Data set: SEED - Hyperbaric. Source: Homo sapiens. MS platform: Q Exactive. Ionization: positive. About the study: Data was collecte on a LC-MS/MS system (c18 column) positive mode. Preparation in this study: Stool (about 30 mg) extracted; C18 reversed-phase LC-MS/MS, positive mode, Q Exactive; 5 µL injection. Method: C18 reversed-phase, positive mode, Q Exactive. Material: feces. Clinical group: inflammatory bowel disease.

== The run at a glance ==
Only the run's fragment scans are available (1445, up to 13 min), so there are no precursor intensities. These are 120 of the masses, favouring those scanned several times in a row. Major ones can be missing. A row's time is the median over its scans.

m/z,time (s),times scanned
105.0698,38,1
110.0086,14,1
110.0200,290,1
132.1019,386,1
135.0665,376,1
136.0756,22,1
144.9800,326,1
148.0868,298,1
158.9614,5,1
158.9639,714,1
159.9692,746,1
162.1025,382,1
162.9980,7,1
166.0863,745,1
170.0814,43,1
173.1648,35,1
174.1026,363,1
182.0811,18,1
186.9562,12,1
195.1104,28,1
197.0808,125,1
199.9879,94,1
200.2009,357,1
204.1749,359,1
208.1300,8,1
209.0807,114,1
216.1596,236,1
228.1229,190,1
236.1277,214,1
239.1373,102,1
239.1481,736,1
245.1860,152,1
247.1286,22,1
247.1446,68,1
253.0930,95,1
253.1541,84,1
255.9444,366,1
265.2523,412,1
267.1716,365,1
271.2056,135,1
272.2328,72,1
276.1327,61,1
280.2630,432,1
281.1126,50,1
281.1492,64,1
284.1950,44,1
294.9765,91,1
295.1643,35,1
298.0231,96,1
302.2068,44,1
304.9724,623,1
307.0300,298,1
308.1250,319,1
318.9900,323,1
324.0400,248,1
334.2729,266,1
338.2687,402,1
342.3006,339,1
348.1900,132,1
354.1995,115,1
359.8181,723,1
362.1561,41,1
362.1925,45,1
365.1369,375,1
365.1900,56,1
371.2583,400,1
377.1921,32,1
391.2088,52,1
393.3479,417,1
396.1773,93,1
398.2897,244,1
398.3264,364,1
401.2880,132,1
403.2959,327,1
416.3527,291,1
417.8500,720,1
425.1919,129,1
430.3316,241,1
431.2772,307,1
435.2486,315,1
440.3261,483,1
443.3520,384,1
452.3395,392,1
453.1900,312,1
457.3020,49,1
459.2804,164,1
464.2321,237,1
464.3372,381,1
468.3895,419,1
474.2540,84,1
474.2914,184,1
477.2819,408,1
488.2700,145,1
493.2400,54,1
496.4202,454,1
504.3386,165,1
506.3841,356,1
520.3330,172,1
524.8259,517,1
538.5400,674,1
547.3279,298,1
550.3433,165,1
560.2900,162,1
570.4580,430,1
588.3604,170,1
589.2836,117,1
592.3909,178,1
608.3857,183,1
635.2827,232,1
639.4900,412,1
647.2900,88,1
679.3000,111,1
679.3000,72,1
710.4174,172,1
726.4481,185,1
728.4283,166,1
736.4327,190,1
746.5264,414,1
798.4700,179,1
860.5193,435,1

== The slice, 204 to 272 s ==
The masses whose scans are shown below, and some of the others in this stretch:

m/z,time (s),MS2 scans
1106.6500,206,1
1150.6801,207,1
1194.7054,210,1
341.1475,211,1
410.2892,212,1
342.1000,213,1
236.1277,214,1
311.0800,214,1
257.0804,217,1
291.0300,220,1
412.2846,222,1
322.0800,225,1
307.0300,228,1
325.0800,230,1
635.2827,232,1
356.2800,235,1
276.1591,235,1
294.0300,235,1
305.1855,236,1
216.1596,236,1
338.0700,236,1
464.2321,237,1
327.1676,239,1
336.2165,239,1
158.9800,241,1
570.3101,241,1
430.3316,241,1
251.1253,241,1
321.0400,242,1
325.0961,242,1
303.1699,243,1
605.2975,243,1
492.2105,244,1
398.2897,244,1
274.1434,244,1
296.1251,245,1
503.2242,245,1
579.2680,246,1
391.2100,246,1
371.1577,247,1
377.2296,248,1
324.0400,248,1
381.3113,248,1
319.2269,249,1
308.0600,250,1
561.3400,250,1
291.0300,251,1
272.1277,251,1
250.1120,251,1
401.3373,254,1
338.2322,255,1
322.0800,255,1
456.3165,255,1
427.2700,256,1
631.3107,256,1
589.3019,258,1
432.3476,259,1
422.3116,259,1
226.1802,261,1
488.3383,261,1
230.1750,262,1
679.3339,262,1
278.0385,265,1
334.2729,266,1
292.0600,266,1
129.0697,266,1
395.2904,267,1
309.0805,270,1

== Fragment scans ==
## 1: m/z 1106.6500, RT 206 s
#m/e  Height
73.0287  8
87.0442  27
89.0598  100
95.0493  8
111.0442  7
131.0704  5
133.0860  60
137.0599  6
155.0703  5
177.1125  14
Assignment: Likely formula C24H48O13 ([2M+NH4]+, ion C48H100NO26+). Another ion of the same compound would help confirm this.
Peaks: 177.1125 C8H17O4+; 155.0703 C8H11O3+; 137.0599 C8H9O2+; 133.0860 C6H13O3+; 131.0704 C6H11O3+; 111.0442 C6H7O2+; 95.0493 C6H7O+; 89.0598 C4H9O2+; 87.0442 C4H7O2+; 73.0287 C3H5O2+

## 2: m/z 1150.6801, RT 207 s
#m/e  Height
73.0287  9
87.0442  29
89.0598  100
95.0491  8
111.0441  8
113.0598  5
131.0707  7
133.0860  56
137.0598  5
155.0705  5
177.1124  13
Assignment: Low-mass fragments fit 155.0705 C8H11O3+, 133.0860 C6H13O3+, 131.0707 C6H11O3+, 113.0598 C6H9O2+, 111.0441 C6H7O2+, 95.0491 C6H7O+, 89.0598 C4H9O2+, 87.0442 C4H7O2+, 73.0287 C3H5O2+. Possible markers: 133.0860 (polyethylene glycol unit), 89.0598 (polyethylene glycol unit). No confident formula. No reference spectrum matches.

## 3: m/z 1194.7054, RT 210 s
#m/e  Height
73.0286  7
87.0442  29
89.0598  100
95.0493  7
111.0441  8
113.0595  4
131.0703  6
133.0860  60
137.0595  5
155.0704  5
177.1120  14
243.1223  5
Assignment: Low-mass fragments fit 133.0860 C6H13O3+, 131.0703 C6H11O3+, 111.0441 C6H7O2+, 95.0493 C6H7O+, 89.0598 C4H9O2+, 87.0442 C4H7O2+, 73.0286 C3H5O2+. Possible markers: 133.0860 (polyethylene glycol unit), 89.0598 (polyethylene glycol unit). No confident formula. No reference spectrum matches.

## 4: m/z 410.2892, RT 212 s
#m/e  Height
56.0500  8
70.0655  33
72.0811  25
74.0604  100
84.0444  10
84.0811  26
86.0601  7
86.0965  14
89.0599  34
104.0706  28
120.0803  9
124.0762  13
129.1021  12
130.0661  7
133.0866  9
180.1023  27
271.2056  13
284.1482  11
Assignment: Tentative formulas, best first: C23H40NO5+, score 0.76. If C23H40NO5+: peaks explained: 284.1482 C14H22NO5+, 180.1023 C10H14NO2+, 130.0661 C9H8N+, 124.0762 C7H10NO+, 120.0803 C8H10N+, 104.0706 C4H10NO2+, 86.0965 C5H12N+, 86.0601 C4H8NO+, 84.0811 C5H10N+, 84.0444 C4H6NO+, 74.0604 C3H8NO+, 72.0811 C4H10N+, 70.0655 C4H8N+, 56.0500 C3H6N+. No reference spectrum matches.

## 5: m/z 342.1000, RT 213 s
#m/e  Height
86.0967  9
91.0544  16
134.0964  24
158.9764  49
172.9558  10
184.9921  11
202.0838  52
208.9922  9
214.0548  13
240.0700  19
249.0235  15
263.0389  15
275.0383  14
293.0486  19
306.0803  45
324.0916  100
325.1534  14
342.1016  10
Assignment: Precursor loses 2 H2O to 306.0803. Low-mass fragments fit 134.0964 C9H12N+, 91.0544 C7H7+, 86.0967 C5H12N+. Possible markers: 91.0544 (benzyl or tropylium). No confident formula. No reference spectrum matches.

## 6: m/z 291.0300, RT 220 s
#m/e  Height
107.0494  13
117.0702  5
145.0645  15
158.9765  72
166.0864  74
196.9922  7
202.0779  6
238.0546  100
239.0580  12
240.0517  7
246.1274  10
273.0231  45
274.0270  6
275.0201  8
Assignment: Low-mass fragments fit 107.0494 C7H7O+. No confident formula. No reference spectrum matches.

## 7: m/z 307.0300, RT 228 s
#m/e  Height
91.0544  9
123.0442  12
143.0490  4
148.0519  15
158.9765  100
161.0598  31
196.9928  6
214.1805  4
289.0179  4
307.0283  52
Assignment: Ion formula probably C16H13Cl2O2+.
Peaks: 307.0283 C16H13Cl2O2+ precursor; 289.0179 C16H11Cl2O+ loss of H2O; 196.9928 C10H7Cl2+ loss of C6H6O2; 161.0598 C10H9O2+ loss of C6H4Cl2; 158.9765 C7H5Cl2+ loss of C9H8O2; 148.0519 C9H8O2+•; 143.0490 C10H7O+ loss of C6H6Cl2O; 123.0442 C7H7O2+ loss of C9H6Cl2; 91.0544 C7H7+

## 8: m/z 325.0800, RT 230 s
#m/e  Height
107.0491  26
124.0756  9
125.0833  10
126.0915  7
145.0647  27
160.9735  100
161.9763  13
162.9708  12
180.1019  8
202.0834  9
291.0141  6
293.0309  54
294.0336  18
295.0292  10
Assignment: Low-mass fragments fit 126.0915 C7H12NO+, 107.0491 C7H7O+. No confident formula. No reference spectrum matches.

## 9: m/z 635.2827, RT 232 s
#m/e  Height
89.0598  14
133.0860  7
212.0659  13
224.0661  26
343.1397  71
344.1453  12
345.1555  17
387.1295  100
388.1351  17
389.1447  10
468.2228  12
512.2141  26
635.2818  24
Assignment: Low-mass fragments fit 133.0860 C6H13O3+, 89.0598 C4H9O2+. No confident formula. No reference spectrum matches.

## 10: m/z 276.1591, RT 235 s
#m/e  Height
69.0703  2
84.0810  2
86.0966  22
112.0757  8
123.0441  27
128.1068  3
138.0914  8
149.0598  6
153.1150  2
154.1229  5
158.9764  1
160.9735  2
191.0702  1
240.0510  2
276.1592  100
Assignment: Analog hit: Piperanine | O=C(C=CCCc1ccc2c(c1)OCO2)N1CCCCC1 | [M+H]+ | delta -12.0000 | -C. So [M+H]+ of C16H21NO3. Treat the relationship as a lead only.
Peaks: 276.1592 C16H22NO3+ precursor; 191.0702 C11H11O3+ loss of C5H11N; 154.1229 C9H16NO+ loss of C7H6O2; 149.0598 C9H9O2+ loss of C7H13NO; 138.0914 C8H12NO+ loss of C8H10O2; 128.1068 C7H14NO+ loss of C9H8O2; 123.0441 C7H7O2+ loss of C9H15NO; 112.0757 C6H10NO+ loss of C10H12O2; 86.0966 C5H12N+ loss of C11H10O3; 84.0810 C5H10N+ loss of C11H12O3; 69.0703 C5H9+

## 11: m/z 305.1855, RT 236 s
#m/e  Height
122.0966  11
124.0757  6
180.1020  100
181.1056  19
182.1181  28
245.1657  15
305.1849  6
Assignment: Ion formula probably C17H25N2O3+. Another ion of the same compound would help confirm this.
Peaks: 305.1849 C17H25N2O3+ precursor; 245.1657 C15H21N2O+ loss of C2H4O2; 182.1181 C10H16NO2+ loss of C7H9NO; 180.1020 C10H14NO2+ loss of C7H11NO; 124.0757 C7H10NO+ loss of C10H15NO2; 122.0966 C8H12N+ loss of C9H13NO3

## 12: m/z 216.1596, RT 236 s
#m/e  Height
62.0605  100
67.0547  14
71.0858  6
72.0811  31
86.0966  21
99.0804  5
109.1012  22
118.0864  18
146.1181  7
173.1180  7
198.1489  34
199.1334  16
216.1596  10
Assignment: The ion is C11H22NO3+. Likely class: Organonitrogen compounds.
Peaks: 216.1596 C11H22NO3+ precursor; 199.1334 C11H19O3+ loss of NH3; 198.1489 C11H20NO2+ loss of H2O; 173.1180 C9H17O3+ loss of C2H5N; 146.1181 C7H16NO2+ loss of C4H6O; 118.0864 C5H12NO2+ loss of C6H10O; 109.1012 C8H13+ loss of C3H9NO3; 99.0804 C6H11O+ loss of C5H11NO2; 86.0966 C5H12N+ loss of C6H10O3; 72.0811 C4H10N+ loss of C7H12O3; 71.0858 C5H11+ loss of C6H11NO3; 67.0547 C5H7+ loss of C6H15NO3; 62.0605 C2H8NO+ loss of C9H14O2

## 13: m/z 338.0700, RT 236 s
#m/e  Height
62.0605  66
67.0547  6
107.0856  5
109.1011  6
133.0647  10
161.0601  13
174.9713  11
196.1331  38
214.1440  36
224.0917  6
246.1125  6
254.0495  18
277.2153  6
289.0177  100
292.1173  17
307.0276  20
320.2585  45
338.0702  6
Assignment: Precursor loses CH5N to 307.0276. Low-mass fragments fit 109.1011 C8H13+, 107.0856 C8H11+, 67.0547 C5H7+, 62.0605 C2H8NO+. No confident formula. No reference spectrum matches.

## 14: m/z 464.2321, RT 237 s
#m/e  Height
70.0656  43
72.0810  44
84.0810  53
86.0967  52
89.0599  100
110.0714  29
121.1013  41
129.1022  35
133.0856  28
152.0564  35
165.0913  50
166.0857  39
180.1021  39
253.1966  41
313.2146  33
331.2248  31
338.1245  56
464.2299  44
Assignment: Low-mass fragments fit 129.1022 C6H13N2O+, 121.1013 C9H13+, 110.0714 C5H8N3+, 89.0599 C4H9O2+, 86.0967 C5H12N+, 84.0810 C5H10N+, 72.0810 C4H10N+, 70.0656 C4H8N+. Possible markers: 110.0714 (histidine immonium), 89.0599 (polyethylene glycol unit), 86.0967 (leucine or isoleucine immonium). No confident formula. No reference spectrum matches.

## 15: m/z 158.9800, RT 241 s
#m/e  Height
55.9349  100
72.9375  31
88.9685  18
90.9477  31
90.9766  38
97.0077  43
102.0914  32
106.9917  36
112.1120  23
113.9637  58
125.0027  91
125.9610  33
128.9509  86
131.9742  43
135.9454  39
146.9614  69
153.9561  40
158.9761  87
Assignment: Reads as inorganic or metal-containing ion.

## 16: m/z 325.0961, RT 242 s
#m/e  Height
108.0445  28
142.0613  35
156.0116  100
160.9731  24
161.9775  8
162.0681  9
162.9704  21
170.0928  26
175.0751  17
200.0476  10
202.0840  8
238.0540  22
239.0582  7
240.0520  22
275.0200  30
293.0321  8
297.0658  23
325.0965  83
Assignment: Ion formula probably C13H17N4O4S+. Likely class: Benzene and substituted derivatives.
Peaks: 325.0965 C13H17N4O4S+ precursor; 297.0658 C11H13N4O4S+ loss of C2H4; 238.0540 C11H12NO3S+ loss of C2H5N3O; 175.0751 C11H11O2+ loss of C2H6N4O2S; 170.0928 C7H12N3O2+ loss of C6H5NO2S; 156.0116 C6H6NO2S+ loss of C7H11N3O2; 142.0613 C5H8N3O2+ loss of C8H9NO2S; 108.0445 C6H6NO+

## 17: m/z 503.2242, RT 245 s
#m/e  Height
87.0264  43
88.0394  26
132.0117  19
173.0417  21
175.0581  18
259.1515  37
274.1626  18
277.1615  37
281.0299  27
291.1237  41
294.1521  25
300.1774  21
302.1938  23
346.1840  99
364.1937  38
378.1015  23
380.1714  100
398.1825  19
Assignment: Low-mass fragments fit 88.0394 C3H6NO2+. No confident formula. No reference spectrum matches.

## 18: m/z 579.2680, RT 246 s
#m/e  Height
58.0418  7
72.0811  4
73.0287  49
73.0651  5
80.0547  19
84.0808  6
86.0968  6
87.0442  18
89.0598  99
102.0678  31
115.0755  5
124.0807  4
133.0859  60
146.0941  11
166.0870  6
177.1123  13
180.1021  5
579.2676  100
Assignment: Low-mass fragments fit 166.0870 C9H12NO2+, 133.0859 C6H13O3+, 115.0755 C6H11O2+, 89.0598 C4H9O2+, 87.0442 C4H7O2+, 86.0968 C5H12N+, 84.0808 C5H10N+, 73.0651 C4H9O+, 73.0287 C3H5O2+. Possible markers: 133.0859 (polyethylene glycol unit), 89.0598 (polyethylene glycol unit). No confident formula. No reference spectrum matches.

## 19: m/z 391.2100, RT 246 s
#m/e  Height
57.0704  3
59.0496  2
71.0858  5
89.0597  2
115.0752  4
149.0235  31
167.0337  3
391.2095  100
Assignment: Likely formula C22H30O6 ([M+H]+, ion C22H31O6+). Likely class: Steroids and steroid derivatives. A better scan would help confirm this.
Possible structures for C22H30O6 [M+H]+ (probability): CC1CC2C(C(O)CC3(C)C2CCC3(O)C(=O)C(O)O)C2(C)C=CC(=O)C=C12 0.28; CC1CC2C(C(O)CC3(C)C2CC(O)C3(O)C(=O)CO)C2(C)C=CC(=O)C=C12 0.05; CC1(O)CC2C(C(O)CC3(C)C2CCC3(O)C(=O)CO)C2(C)C=CC(=O)C=C12 0.03; other 0.64
Peaks: 391.2095 C22H31O6+ precursor; 167.0337 C8H7O4+; 149.0235 C8H5O3+; 115.0752 C6H11O2+; 71.0858 C5H11+; 59.0496 C3H7O+; 57.0704 C4H9+

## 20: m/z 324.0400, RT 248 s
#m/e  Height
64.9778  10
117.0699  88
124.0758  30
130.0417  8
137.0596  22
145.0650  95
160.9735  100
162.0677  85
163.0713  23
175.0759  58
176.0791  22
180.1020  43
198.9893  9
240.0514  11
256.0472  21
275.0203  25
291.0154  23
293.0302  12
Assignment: Low-mass fragments fit 124.0758 C7H10NO+, 117.0699 C9H9+. No confident formula. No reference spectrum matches.

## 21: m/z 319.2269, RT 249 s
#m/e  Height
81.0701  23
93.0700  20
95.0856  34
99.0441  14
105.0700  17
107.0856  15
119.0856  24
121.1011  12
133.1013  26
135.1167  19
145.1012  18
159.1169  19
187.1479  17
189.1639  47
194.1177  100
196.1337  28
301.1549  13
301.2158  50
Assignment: The ion is C20H31O3+.
Peaks: 301.2158 C20H29O2+ loss of H2O; 189.1639 C14H21+ loss of C6H10O3; 187.1479 C14H19+ loss of C6H12O3; 159.1169 C12H15+ loss of C8H16O3; 145.1012 C11H13+ loss of C9H18O3; 135.1167 C10H15+ loss of C10H16O3; 133.1013 C10H13+ loss of C10H18O3; 121.1011 C9H13+ loss of C11H18O3; 119.0856 C9H11+; 107.0856 C8H11+; 105.0700 C8H9+; 99.0441 C5H7O2+; 95.0856 C7H11+; 93.0700 C7H9+; 81.0701 C6H9+

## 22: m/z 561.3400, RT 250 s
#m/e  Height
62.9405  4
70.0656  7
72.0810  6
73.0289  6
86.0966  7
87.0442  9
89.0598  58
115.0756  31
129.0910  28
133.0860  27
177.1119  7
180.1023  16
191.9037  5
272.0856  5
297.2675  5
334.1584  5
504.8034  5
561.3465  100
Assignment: Low-mass fragments fit 133.0860 C6H13O3+, 129.0910 C7H13O2+, 115.0756 C6H11O2+, 89.0598 C4H9O2+, 87.0442 C4H7O2+, 86.0966 C5H12N+, 73.0289 C3H5O2+, 72.0810 C4H10N+, 70.0656 C4H8N+. Possible markers: 133.0860 (polyethylene glycol unit), 89.0598 (polyethylene glycol unit). No confident formula. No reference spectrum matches.

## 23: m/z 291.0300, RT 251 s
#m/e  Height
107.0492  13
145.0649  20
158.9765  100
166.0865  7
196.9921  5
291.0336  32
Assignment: Low-mass fragments fit 107.0492 C7H7O+. Tentative formulas, best first: C11H13Cl2N2O3+, score 0.43. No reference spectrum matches.

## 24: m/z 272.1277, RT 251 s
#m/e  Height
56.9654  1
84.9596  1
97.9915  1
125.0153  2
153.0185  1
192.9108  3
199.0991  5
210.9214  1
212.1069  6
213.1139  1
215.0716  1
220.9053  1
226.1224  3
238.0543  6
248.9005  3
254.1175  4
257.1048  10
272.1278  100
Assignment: Likely formula C16H17NO3 ([M+H]+, ion C16H18NO3+).
Possible structures for C16H17NO3 [M+H]+ (probability): Illudinine, COc1c2c(c(C(=O)O)c3ccncc13)CC(C)(C)C2 0.14; other 0.86
Peaks: 272.1278 C16H18NO3+ precursor; 257.1048 C15H15NO3+•; 254.1175 C16H16NO2+ loss of H2O; 226.1224 C15H16NO+ loss of CH2O2; 213.1139 C14H15NO+•; 212.1069 C14H14NO+ loss of C2H4O2; 199.0991 C13H13NO+•

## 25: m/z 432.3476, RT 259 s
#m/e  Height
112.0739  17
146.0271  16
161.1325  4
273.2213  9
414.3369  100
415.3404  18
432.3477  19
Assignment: Likely formula C27H45NO3 ([M+H]+, ion C27H46NO3+). Likely class: Steroids and steroid derivatives. A better scan would help confirm this.
Possible structures for C27H45NO3 [M+H]+ (probability): CC1CNC2(OC3CC4C5CCC6CC(O)CCC6(C)C5CCC4(C)C3C2C)C(O)C1 0.07; CC1CNC2C(C)C3C(CC4C5CCC6CC(O)CCC6(C)C5CCC43C)OC2(O)C1 0.03; CC1CNC2(CC1O)OC1CC3C4CCC5CC(O)CCC5(C)C4CCC3(C)C1C2C 0.03; other 0.87
Peaks: 432.3477 C27H46NO3+ precursor; 414.3369 C27H44NO2+ loss of H2O; 273.2213 C19H29O+ loss of C8H17NO2; 161.1325 C12H17+

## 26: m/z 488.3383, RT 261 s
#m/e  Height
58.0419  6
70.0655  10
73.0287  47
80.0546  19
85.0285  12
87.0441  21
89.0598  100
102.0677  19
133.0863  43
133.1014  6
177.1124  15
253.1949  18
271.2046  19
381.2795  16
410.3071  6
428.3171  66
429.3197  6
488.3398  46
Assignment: Ion formula probably C29H46NO5+. A better scan would help confirm this.
Peaks: 488.3398 C29H46NO5+ precursor; 428.3171 C27H42NO3+ loss of C2H4O2; 410.3071 C27H40NO2+ loss of C2H6O3; 381.2795 C26H37O2+ loss of C3H9NO3; 271.2046 C19H27O+; 253.1949 C19H25+; 133.1014 C10H13+; 87.0441 C4H7O2+; 85.0285 C4H5O2+; 73.0287 C3H5O2+; 70.0655 C4H8N+

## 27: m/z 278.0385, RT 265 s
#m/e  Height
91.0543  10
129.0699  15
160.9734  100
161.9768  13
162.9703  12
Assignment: Reads as inorganic or metal-containing ion.

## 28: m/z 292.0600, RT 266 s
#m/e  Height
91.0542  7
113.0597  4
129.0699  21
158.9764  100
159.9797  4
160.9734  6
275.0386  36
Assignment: Low-mass fragments fit 129.0699 C10H9+, 91.0542 C7H7+. No confident formula. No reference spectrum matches.

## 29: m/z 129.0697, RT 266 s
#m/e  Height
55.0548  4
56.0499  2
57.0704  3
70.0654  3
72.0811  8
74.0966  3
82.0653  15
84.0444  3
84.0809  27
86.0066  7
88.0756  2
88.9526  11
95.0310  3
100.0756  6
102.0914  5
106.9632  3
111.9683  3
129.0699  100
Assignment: Low-mass fragments fit 55.0548 C4H7+. No confident formula. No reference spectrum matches.

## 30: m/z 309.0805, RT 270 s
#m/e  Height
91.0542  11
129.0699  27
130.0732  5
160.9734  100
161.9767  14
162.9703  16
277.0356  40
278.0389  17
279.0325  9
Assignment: Low-mass fragments fit 129.0699 C10H9+, 91.0542 C7H7+. No confident formula. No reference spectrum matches.

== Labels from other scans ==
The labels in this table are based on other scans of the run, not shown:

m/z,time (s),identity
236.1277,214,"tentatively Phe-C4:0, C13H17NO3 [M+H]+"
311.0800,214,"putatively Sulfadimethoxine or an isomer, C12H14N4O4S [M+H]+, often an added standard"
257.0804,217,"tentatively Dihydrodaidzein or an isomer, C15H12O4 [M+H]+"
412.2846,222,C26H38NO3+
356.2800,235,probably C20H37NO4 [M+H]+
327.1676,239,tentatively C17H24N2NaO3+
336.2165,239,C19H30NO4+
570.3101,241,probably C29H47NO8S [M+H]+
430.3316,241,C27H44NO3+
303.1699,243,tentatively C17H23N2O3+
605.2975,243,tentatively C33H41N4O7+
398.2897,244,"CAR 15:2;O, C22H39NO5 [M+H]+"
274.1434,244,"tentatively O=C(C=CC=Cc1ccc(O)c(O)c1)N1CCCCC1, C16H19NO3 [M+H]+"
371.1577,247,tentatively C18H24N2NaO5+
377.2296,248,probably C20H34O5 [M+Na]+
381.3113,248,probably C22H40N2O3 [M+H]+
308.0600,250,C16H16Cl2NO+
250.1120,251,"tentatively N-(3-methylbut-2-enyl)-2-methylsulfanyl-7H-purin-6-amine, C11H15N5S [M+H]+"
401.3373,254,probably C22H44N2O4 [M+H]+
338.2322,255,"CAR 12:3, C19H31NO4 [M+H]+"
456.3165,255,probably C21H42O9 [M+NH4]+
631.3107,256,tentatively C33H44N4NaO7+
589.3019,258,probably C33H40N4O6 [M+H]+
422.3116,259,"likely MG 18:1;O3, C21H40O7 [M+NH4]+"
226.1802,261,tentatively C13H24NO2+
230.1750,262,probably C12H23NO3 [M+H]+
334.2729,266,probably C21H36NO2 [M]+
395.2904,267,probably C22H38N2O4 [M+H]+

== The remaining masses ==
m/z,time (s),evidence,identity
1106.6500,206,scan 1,"probably C24H48O13 [2M+NH4]+, in a PEG-type series, so probably a contaminant"
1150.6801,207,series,"probably an ethoxylated polymer, in a series with steps of C2H4O"
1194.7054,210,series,"probably an ethoxylated polymer, in a series with steps of C2H4O"
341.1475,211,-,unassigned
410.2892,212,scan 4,unassigned
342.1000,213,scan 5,unassigned
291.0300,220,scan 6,unassigned
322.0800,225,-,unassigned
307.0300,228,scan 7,tentatively C16H13Cl2O2+
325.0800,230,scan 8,unassigned
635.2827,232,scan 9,unassigned
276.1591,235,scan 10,probably C16H21NO3 [M+H]+
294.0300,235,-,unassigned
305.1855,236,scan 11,tentatively C17H25N2O3+
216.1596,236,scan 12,C11H22NO3+
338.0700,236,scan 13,unassigned
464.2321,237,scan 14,unassigned
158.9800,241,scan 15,probably an inorganic or metal-containing ion
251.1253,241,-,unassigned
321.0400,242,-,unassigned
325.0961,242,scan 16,tentatively C13H17N4O4S+
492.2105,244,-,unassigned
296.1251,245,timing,probably [M+Na]+ of the molecule that gives 274.1434 (tentatively O=C(C=CC=Cc1ccc(O)c(O)c1)N1CCCCC1)
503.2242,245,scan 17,unassigned
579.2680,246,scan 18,unassigned
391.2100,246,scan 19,probably C22H30O6 [M+H]+
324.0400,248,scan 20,unassigned
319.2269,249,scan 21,C20H31O3+
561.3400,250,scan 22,unassigned
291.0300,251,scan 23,unassigned
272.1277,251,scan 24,probably C16H17NO3 [M+H]+
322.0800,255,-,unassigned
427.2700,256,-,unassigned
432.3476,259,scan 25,probably C27H45NO3 [M+H]+
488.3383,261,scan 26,tentatively C29H46NO5+
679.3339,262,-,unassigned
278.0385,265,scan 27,probably an inorganic or metal-containing ion
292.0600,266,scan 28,unassigned
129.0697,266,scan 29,unassigned
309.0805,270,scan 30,unassigned

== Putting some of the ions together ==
- At 244 s, 2 masses probably come from one molecule, tentatively O=C(C=CC=Cc1ccc(O)c(O)c1)N1CCCCC1 (C16H19NO3): 274.1434 [M+H]+ and 296.1251 [M+Na]+.